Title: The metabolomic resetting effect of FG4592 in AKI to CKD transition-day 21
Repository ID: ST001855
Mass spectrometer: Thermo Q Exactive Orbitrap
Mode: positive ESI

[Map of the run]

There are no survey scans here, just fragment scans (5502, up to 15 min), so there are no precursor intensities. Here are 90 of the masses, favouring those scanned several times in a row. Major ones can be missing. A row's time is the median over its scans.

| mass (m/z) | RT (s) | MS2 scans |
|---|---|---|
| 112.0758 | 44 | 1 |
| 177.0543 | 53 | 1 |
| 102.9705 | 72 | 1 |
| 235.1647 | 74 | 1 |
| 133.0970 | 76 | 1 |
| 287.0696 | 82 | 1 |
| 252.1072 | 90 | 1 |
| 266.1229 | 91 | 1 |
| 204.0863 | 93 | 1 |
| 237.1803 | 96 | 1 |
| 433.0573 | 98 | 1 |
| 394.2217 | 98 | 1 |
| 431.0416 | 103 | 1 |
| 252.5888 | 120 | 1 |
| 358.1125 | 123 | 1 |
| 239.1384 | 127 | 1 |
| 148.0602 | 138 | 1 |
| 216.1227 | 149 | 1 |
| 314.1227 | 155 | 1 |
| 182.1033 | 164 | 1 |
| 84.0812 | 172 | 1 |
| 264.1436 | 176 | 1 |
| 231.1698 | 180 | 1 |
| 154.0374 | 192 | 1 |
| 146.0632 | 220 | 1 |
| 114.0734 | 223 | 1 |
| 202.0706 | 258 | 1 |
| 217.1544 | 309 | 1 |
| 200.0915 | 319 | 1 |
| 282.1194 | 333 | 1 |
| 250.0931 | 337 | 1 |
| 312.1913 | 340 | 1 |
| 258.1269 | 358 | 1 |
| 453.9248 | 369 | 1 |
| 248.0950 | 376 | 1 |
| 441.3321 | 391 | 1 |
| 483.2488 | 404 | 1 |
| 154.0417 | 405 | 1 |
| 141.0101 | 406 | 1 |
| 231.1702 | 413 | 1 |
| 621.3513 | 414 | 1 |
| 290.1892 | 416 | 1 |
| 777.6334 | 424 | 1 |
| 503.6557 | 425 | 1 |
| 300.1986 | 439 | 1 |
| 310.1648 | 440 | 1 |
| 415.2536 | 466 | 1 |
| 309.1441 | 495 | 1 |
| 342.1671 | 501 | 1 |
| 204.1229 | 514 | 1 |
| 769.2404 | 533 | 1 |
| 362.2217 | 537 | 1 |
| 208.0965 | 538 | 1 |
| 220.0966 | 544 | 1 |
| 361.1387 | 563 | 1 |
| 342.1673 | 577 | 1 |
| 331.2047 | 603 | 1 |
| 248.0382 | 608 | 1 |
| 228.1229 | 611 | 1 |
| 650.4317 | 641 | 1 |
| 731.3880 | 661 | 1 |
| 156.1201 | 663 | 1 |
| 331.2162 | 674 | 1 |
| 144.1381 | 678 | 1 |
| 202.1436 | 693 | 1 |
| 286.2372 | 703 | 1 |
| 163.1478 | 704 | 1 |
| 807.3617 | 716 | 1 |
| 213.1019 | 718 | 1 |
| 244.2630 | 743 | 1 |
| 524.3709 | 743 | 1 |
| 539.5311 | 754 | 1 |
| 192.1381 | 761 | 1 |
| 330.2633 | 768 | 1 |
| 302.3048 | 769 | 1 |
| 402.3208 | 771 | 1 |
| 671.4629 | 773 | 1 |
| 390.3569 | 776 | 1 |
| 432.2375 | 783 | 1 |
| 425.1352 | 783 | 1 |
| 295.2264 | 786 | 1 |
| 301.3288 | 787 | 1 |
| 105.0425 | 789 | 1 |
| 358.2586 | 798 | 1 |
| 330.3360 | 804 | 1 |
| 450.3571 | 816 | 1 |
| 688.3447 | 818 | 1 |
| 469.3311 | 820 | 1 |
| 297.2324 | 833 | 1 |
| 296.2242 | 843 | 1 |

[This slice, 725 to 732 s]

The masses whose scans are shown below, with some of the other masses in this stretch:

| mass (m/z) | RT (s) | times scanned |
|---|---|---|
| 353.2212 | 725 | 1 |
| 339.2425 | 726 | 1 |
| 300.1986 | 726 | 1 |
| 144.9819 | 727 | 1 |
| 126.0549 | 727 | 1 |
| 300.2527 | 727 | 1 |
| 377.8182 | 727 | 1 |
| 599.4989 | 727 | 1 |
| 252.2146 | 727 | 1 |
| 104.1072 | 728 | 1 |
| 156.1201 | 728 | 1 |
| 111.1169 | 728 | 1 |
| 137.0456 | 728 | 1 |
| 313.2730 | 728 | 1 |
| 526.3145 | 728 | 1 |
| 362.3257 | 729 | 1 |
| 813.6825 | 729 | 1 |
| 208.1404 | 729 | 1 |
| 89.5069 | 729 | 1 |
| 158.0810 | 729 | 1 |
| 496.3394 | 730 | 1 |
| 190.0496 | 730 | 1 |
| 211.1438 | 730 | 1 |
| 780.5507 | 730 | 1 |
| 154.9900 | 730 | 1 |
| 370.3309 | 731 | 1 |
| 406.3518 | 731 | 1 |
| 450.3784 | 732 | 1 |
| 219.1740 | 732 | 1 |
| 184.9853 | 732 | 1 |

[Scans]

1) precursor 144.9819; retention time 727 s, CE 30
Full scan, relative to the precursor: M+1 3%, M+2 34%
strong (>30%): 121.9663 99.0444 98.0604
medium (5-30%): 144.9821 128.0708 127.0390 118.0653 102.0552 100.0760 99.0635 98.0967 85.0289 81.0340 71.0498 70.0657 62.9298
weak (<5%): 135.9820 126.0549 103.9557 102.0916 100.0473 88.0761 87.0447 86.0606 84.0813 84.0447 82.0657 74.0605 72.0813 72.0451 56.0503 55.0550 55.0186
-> No annotation.

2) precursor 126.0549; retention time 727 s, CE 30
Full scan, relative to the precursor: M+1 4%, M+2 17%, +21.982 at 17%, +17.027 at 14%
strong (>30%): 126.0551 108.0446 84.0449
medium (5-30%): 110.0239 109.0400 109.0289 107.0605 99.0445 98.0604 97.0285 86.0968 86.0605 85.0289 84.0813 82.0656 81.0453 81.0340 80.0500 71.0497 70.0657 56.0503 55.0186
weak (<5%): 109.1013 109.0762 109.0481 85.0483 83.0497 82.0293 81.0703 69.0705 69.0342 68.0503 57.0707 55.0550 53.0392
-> Composition C6H8NO2+; not identified further. Estimated probability 1.00.
Peak formulas, by exact mass: 53.0392 C4H5+ (C2H3NO2 lost); 55.0186 C3H3O+ (C3H5NO lost); 55.0550 C4H7+ (C2HNO2 lost); 56.0503 C3H6N+ (C3H2O2 lost); 69.0342 C4H5O+ (C2H3NO lost); 70.0657 C4H8N+ (C2O2 lost); 71.0497 C4H7O+ (C2HNO lost); 80.0500 C5H6N+ (CH2O2 lost); 81.0340 C5H5O+ (CH3NO lost); 82.0656 C5H8N+ (CO2 lost); 84.0449 C4H6NO+ (C2H2O lost); 85.0289 C4H5O2+ (C2H3N lost); 97.0285 C5H5O2+ (CH3N lost); 98.0604 C5H8NO+ (CO lost); 99.0445 C5H7O2+ (HCN lost); 108.0446 C6H6NO+ (H2O lost); 109.0289 C6H5O2+ (NH3 lost); 110.0239 C5H4NO2+ (CH4 lost); 126.0551 C6H8NO2+ (precursor)

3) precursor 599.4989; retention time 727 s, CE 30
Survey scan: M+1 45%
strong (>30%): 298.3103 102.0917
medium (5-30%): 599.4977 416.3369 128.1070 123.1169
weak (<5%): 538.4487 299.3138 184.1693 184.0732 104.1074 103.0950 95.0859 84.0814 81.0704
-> Ranked ion formulas (unconfirmed): C34H67N2O6+, score 0.89. Assuming C34H67N2O6+: fragment formulas: 538.4487 C32H60NO5+, 416.3369 C23H46NO5+, 298.3103 C19H40NO+, 184.1693 C11H22NO+, 128.1070 C7H14NO+, 123.1169 C9H15+, 102.0917 C5H12NO+.

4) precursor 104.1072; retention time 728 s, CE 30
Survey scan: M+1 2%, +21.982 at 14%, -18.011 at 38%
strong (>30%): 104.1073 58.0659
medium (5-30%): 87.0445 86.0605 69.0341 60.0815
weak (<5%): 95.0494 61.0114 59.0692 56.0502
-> [M]+ of C5H14NO: Choline, C[N+](C)(C)CCO. Estimated probability 0.96.
Possible structures for C5H14NO [M]+ (probability): Choline, C[N+](C)(C)CCO (96%); other (4%)
Peak formulas, by exact mass: 58.0659 C3H8N+ dimethyliminium; 60.0815 C3H10N+ protonated trimethylamine; 104.1073 C5H14NO+ (precursor)

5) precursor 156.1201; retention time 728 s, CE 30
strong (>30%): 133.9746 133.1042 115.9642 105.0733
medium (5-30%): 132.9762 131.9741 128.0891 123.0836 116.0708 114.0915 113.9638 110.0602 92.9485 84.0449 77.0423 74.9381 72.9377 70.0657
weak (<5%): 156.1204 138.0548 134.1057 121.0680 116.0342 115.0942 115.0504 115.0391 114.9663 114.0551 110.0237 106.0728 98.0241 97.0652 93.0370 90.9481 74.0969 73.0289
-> No annotation. The spectrum may be mixed.

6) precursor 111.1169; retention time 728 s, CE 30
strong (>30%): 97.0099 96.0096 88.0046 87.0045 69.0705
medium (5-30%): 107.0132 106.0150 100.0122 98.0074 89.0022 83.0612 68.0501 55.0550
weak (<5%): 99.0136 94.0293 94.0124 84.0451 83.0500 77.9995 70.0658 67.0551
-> Tentative composition C8H15+. Much of the strong signal is not assigned to this ion. The spectrum may be mixed.

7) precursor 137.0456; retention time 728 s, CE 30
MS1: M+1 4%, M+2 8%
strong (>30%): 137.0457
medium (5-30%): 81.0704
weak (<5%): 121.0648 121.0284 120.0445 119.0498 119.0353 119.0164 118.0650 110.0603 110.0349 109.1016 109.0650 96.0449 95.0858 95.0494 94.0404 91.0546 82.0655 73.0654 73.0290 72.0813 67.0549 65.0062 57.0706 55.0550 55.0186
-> Composition C5H5N4O+; not identified further.

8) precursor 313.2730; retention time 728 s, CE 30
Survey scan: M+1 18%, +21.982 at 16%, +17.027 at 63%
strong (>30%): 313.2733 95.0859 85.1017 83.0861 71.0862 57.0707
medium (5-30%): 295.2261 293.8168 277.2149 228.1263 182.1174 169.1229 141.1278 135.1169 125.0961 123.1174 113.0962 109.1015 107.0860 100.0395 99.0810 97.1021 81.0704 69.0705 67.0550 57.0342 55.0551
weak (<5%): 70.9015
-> Likely the lipid MG 16:0 (C19H38O4, [M+H-H2O]+). Estimated probability 0.89.
Peak formulas, by exact mass: 55.0551 C4H7+; 57.0342 C3H5O+; 57.0707 C4H9+; 67.0550 C5H7+; 69.0705 C5H9+; 71.0862 C5H11+; 81.0704 C6H9+; 83.0861 C6H11+; 85.1017 C6H13+; 95.0859 C7H11+; 97.1021 C7H13+; 99.0810 C6H11O+; 107.0860 C8H11+; 109.1015 C8H13+; 113.0962 C7H13O+; 123.1174 C9H15+; 125.0961 C8H13O+; 135.1169 C10H15+; 141.1278 C9H17O+; 169.1229 C10H17O2+; 313.2733 C19H37O3+ (precursor)

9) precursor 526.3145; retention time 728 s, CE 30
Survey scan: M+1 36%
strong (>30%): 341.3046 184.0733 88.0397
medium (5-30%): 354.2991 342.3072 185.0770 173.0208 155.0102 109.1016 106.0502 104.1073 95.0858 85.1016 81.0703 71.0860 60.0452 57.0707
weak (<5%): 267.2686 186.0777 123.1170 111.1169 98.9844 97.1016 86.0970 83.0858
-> Tentatively the lipid LPS 18:0 (C24H48NO9P, [M+H]+). Estimated probability 0.92.
Peak formulas, by exact mass: 57.0707 C4H9+; 60.0452 C2H6NO+; 71.0860 C5H11+; 81.0703 C6H9+; 83.0858 C6H11+; 85.1016 C6H13+; 86.0970 C5H12N+; 88.0397 C3H6NO2+; 95.0858 C7H11+; 98.9844 H4O4P+; 104.1073 C5H14NO+; 106.0502 C3H8NO3+; 109.1016 C8H13+; 123.1170 C9H15+; 155.0102 C3H8O5P+; 173.0208 C3H10O6P+; 184.0733 C5H15NO4P+; 341.3046 C21H41O3+

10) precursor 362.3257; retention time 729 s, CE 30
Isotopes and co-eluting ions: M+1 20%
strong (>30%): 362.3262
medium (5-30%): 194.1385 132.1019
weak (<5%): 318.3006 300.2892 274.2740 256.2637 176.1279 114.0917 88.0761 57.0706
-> Composition C20H44NO4+; not identified further. Estimated probability 1.00.
Peak formulas, by exact mass: 57.0706 C4H9+; 88.0761 C4H10NO+; 114.0917 C6H12NO+; 132.1019 C6H14NO2+; 176.1279 C8H18NO3+; 194.1385 C8H20NO4+; 256.2637 C16H34NO+; 274.2740 C16H36NO2+ (C4H8O2 lost); 300.2892 C18H38NO2+ (C2H6O2 lost); 318.3006 C18H40NO3+ (C2H4O lost); 362.3262 C20H44NO4+ (precursor)

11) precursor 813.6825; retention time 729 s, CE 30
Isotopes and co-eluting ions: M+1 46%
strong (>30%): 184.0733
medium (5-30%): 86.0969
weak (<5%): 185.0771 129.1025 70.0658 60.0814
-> [M+H]+ of SM 42:2;O2, C47H93N2O6P (rule-based lipid annotation).
Peak formulas, by exact mass: 86.0969 C5H12N+; 184.0733 C5H15NO4P+

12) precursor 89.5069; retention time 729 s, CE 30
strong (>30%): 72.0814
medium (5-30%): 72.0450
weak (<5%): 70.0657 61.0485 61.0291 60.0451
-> No confident match or formula. The spectrum may be mixed.

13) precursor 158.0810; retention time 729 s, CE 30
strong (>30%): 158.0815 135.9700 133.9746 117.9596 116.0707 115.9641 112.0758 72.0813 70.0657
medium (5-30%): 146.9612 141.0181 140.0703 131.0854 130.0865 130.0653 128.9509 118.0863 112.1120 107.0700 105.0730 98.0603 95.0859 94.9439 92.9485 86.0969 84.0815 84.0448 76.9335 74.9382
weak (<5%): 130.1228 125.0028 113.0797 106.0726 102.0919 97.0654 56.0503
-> Composition C7H12NO3+; not identified further. Estimated probability 1.00.
Possible structures for C7H11NO3 [M+H]+ (probability): N-acetylproline, CC(=O)N1CCCC1C(=O)O (16%); other (84%)
Peak formulas, by exact mass: 70.0657 C4H8N+ (C3H4O3 lost); 72.0813 C4H10N+ (C3H2O3 lost); 84.0448 C4H6NO+ (C3H6O2 lost); 84.0815 C5H10N+ (C2H2O3 lost); 86.0969 C5H12N+ (C2O3 lost); 98.0603 C5H8NO+ (C2H4O2 lost); 102.0919 C5H12NO+ (C2O2 lost); 112.0758 C6H10NO+ (CH2O2 lost); 116.0707 C5H10NO2+ (C2H2O lost); 130.0865 C6H12NO2+ (CO lost); 140.0703 C7H10NO2+ (H2O lost); 158.0815 C7H12NO3+ (precursor)

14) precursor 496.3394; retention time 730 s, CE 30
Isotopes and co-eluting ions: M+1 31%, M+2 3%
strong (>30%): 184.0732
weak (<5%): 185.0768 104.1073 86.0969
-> Level 3: LPC 16:0 | C24H50NO7P | [M+H]+.
Peak formulas, by exact mass: 86.0969 C5H12N+; 184.0732 C5H15NO4P+

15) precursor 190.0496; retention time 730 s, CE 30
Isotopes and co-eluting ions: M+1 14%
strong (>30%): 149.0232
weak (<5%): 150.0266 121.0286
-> Tentative composition C10H8NO3+. Estimated probability 0.57.
Peak formulas, by exact mass: 149.0232 C8H5O3+ (C2H3N lost)

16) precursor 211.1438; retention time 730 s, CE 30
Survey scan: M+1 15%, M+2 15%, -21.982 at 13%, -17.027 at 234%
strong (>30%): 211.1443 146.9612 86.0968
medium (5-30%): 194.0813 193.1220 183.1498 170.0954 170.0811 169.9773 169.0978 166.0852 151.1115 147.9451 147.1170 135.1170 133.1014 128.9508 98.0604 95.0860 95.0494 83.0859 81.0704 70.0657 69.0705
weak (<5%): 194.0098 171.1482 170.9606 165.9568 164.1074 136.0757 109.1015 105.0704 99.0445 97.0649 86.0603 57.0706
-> Tentative composition C11H19N2O2+. Estimated probability 0.68.
Peak formulas, by exact mass: 57.0706 C4H9+; 69.0705 C5H9+; 70.0657 C4H8N+; 81.0704 C6H9+; 83.0859 C6H11+; 86.0603 C4H8NO+; 86.0968 C5H12N+; 95.0494 C6H7O+; 95.0860 C7H11+; 97.0649 C6H9O+; 98.0604 C5H8NO+; 99.0445 C5H7O2+; 105.0704 C8H9+; 109.1015 C8H13+; 133.1014 C10H13+ (CH6N2O2 lost); 135.1170 C10H15+ (CH4N2O2 lost); 136.0757 C8H10NO+ (C3H9NO lost); 151.1115 C10H15O+ (CH4N2O lost); 164.1074 C10H14NO+ (CH5NO lost); 169.0978 C8H13N2O2+ (C3H6 lost); 183.1498 C10H19N2O+ (CO lost); 211.1443 C11H19N2O2+ (precursor)

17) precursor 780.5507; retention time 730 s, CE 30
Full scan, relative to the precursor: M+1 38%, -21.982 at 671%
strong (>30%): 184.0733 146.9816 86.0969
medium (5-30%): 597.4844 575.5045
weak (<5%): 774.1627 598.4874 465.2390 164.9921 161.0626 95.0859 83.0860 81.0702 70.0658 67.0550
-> Composition C42H80NNaO8P+; not identified further. Estimated probability 0.99.
Peak formulas, by exact mass: 86.0969 C5H12N+; 146.9816 C2H5NaO4P+; 575.5045 C37H67O4+

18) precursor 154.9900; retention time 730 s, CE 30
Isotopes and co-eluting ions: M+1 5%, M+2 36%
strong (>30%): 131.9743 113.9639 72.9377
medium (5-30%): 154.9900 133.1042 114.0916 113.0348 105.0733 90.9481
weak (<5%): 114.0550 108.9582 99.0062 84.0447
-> Reads as inorganic or metal-containing ion. Estimated probability 0.80.

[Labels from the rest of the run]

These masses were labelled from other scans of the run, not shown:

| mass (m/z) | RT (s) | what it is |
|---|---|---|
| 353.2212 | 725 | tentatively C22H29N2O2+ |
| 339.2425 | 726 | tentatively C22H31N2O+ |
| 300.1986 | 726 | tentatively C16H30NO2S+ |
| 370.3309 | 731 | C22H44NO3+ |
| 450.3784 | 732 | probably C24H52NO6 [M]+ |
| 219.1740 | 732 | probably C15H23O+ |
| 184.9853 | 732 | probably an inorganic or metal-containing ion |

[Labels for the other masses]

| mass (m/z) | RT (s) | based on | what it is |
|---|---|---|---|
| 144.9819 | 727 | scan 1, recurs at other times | unassigned (perhaps background, or a peak's tail) |
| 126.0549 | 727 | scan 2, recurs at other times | C6H8NO2+ (perhaps background, or a peak's tail) |
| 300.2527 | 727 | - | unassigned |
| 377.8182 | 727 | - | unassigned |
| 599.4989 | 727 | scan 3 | unassigned |
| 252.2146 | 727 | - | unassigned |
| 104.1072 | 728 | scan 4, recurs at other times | Choline, C5H14NO [M]+ (perhaps background, or a peak's tail) |
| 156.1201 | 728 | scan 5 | unassigned |
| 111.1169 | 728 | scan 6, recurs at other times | tentatively C8H15+ (the spectrum may be mixed) (perhaps background, or a peak's tail) |
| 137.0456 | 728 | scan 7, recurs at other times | probably C5H5N4O+ (perhaps background, or a peak's tail) |
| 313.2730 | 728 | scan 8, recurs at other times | likely MG 16:0, C19H38O4 [M+H-H2O]+ (perhaps background, or a peak's tail) |
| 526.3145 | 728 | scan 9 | tentatively LPS 18:0, C24H48NO9P [M+H]+ |
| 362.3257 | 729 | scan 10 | C20H44NO4+ |
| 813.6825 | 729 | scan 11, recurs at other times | SM 42:2;O2, C47H93N2O6P [M+H]+ (perhaps background, or a peak's tail) |
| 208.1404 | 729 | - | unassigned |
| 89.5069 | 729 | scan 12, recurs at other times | unassigned (perhaps background, or a peak's tail) |
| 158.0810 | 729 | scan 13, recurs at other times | C7H12NO3+ (perhaps background, or a peak's tail) |
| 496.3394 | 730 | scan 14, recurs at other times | LPC 16:0, C24H50NO7P [M+H]+ (perhaps background, or a peak's tail) |
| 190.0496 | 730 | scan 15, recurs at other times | tentatively C10H8NO3+ (perhaps background, or a peak's tail) |
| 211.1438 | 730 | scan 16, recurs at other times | tentatively C11H19N2O2+ (perhaps background, or a peak's tail) |
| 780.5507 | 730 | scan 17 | C42H80NNaO8P+ |
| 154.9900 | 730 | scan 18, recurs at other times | probably an inorganic or metal-containing ion (perhaps background, or a peak's tail) |
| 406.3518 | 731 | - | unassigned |